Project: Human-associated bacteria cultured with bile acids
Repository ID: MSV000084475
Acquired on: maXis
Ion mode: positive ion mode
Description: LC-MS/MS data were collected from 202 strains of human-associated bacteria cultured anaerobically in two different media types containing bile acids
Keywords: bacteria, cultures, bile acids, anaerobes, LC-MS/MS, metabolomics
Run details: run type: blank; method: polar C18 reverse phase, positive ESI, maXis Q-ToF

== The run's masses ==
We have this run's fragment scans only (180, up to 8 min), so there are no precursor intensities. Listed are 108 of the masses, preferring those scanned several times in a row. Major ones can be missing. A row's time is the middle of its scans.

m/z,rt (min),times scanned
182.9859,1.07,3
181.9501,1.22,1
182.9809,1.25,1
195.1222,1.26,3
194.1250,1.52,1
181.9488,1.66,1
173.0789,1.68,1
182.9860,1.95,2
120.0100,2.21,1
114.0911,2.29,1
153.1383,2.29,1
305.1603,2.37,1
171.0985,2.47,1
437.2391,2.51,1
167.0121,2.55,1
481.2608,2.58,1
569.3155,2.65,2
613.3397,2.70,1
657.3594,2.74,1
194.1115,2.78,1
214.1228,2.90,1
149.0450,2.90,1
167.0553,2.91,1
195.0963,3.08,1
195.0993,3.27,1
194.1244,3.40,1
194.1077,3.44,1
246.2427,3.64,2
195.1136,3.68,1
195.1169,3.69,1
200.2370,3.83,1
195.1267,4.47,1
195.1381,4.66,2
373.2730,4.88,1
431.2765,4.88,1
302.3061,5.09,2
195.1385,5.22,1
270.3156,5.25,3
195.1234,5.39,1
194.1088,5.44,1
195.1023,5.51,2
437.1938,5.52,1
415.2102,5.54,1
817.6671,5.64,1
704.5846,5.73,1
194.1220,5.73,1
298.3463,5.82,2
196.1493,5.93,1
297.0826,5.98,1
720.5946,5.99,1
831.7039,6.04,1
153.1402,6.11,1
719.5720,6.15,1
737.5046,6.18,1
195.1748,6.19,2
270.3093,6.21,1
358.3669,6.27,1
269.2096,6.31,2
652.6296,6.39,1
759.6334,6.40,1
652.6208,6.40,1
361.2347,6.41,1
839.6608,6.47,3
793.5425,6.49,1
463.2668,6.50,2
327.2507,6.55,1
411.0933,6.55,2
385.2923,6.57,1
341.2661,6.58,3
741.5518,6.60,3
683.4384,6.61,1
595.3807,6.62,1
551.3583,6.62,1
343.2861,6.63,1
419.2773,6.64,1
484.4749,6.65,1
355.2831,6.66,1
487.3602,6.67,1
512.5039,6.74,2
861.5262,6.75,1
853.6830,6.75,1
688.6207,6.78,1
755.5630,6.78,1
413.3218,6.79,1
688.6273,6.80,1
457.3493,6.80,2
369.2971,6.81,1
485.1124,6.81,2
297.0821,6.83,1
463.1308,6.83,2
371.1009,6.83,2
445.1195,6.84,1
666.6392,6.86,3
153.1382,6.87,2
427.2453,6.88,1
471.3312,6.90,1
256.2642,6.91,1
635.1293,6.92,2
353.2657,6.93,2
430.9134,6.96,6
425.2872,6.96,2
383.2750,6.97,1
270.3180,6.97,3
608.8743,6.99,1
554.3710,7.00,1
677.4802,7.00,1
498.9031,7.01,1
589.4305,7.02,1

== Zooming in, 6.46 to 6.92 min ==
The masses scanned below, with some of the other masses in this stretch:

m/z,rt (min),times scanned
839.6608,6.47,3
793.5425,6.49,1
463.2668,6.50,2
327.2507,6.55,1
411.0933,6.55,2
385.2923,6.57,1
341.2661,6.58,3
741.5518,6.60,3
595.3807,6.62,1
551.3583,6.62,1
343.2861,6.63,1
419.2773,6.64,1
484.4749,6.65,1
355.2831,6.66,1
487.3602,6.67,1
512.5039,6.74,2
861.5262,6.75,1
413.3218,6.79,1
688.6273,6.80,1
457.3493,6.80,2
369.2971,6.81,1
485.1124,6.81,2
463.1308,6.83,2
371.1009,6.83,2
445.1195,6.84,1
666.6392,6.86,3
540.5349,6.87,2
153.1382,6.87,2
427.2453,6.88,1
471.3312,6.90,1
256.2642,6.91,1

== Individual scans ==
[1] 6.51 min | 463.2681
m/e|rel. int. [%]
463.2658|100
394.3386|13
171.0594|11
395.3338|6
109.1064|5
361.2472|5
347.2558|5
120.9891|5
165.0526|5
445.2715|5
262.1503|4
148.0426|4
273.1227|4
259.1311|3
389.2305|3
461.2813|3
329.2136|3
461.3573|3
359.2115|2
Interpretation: Ion formula probably C24H40NaO7+. This scan alone may not settle the call.

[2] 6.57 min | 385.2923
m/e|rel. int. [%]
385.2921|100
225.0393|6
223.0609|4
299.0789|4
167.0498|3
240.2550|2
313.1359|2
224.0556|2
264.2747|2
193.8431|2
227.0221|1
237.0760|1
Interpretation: Reads as siloxane background ion. This scan alone may not settle the call.

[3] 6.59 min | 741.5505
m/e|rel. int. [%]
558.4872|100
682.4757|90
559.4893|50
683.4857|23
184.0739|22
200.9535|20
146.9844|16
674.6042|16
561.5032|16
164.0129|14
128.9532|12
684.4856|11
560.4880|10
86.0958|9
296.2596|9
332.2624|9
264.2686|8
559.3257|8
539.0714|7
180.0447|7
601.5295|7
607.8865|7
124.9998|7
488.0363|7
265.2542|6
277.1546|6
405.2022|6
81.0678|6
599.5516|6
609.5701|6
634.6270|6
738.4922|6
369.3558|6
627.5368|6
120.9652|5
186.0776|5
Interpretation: Neutral losses: C3H9N to 682.4757. Ion C39H79N2NaO7P+, likely [M+Na]+ of C39H79N2O7P; structure open.

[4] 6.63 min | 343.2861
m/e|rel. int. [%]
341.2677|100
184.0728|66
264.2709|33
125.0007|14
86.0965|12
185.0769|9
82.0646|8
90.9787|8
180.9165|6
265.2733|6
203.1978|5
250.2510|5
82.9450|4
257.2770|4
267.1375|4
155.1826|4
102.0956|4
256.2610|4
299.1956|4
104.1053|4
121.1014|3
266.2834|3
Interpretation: Low-mass fragments fit 86.0965 C5H12N+, 82.0646 C5H8N+.

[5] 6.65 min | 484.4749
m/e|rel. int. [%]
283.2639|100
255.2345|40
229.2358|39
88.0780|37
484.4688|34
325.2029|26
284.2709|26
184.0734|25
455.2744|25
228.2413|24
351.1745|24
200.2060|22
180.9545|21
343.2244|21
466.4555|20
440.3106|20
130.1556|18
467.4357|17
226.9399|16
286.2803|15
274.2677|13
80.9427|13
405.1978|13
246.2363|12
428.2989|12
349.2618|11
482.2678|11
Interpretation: Ion formula probably C30H62NO3+. This scan alone may not settle the call. Some main peaks are unassigned, so the spectrum may be mixed.

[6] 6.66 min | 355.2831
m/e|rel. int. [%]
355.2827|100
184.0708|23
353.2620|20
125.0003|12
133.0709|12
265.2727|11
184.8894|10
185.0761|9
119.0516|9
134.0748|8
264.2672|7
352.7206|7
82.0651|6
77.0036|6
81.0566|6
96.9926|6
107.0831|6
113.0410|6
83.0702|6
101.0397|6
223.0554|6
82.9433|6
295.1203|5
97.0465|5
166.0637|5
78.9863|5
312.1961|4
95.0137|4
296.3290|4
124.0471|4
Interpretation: Low-mass fragments fit 95.0137 C5H3O2+, 82.0651 C5H8N+.

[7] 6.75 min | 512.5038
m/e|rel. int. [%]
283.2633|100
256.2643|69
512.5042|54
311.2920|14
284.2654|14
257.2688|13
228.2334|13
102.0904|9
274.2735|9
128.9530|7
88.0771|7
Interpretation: Ion formula probably C32H66NO3+. This scan alone may not settle the call.

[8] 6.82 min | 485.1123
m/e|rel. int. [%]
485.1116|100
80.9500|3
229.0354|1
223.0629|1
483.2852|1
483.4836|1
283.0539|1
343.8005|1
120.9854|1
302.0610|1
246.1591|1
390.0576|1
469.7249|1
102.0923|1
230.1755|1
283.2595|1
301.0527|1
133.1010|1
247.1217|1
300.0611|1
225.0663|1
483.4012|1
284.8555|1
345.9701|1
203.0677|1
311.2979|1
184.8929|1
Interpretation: Ion formula probably C23H21F3N2NaO3S+. This ion alone may not settle the call.

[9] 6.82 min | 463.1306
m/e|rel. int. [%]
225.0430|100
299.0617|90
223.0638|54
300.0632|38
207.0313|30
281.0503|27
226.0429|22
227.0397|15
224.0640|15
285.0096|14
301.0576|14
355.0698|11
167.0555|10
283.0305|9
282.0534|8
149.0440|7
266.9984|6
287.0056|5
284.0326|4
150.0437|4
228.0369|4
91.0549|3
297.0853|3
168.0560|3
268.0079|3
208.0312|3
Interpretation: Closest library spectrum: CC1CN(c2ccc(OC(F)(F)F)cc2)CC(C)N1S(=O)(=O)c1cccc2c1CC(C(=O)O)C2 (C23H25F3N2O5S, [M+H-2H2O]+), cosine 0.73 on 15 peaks; too weak to name it.

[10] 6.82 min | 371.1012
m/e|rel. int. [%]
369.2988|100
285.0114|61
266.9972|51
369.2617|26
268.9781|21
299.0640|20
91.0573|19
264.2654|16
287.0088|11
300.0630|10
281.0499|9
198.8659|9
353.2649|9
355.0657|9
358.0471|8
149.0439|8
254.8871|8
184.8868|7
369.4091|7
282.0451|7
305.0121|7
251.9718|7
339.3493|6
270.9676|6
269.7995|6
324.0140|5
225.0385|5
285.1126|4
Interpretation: Reads as siloxane background ion. This scan alone may not settle the call.

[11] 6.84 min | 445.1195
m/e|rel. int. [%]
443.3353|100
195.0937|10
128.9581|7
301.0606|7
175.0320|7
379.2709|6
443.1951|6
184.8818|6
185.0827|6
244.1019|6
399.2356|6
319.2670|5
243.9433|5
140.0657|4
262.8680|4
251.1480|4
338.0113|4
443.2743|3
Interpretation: Ion formula probably C23H20F3N2O2S+. This ion alone may not settle the call. Some main peaks are unassigned, so the spectrum may be mixed.

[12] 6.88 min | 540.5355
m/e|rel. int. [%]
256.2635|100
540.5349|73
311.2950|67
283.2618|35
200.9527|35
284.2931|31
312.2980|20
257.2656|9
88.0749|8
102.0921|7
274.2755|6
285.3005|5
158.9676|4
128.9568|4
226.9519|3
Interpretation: Ion formula C34H70NO3+; adduct and structure open.

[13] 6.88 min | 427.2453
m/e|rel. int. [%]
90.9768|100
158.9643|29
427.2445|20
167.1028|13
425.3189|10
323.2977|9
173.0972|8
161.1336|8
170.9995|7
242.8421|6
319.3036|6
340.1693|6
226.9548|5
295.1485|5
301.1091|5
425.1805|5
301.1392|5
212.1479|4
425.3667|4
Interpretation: Ion formula probably C24H36NaO5+. This scan alone may not settle the call. Some main peaks are unassigned, so the spectrum may be mixed.

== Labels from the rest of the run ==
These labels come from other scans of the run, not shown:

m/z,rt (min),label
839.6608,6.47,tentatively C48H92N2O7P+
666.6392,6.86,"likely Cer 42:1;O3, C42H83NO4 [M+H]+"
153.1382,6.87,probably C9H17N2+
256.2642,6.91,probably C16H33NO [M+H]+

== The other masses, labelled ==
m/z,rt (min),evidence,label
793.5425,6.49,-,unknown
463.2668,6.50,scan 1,tentatively C24H40NaO7+
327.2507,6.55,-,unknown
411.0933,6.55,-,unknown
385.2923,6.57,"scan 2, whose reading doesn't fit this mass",unknown
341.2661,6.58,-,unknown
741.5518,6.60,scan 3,probably C39H79N2O7P [M+Na]+
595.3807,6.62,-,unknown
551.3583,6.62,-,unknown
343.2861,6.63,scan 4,unknown
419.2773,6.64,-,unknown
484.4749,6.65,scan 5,tentatively C30H62NO3+ (the spectrum may be mixed)
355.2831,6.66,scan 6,unknown
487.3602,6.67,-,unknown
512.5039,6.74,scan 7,tentatively C32H66NO3+
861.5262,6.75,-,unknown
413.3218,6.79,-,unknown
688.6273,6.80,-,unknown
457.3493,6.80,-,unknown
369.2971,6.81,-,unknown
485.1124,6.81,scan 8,tentatively C23H21F3N2NaO3S+
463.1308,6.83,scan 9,unknown
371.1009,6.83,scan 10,probably a siloxane background ion
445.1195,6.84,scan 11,tentatively C23H20F3N2O2S+ (the spectrum may be mixed)
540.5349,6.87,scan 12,C34H70NO3+
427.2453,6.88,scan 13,tentatively C24H36NaO5+ (the spectrum may be mixed)
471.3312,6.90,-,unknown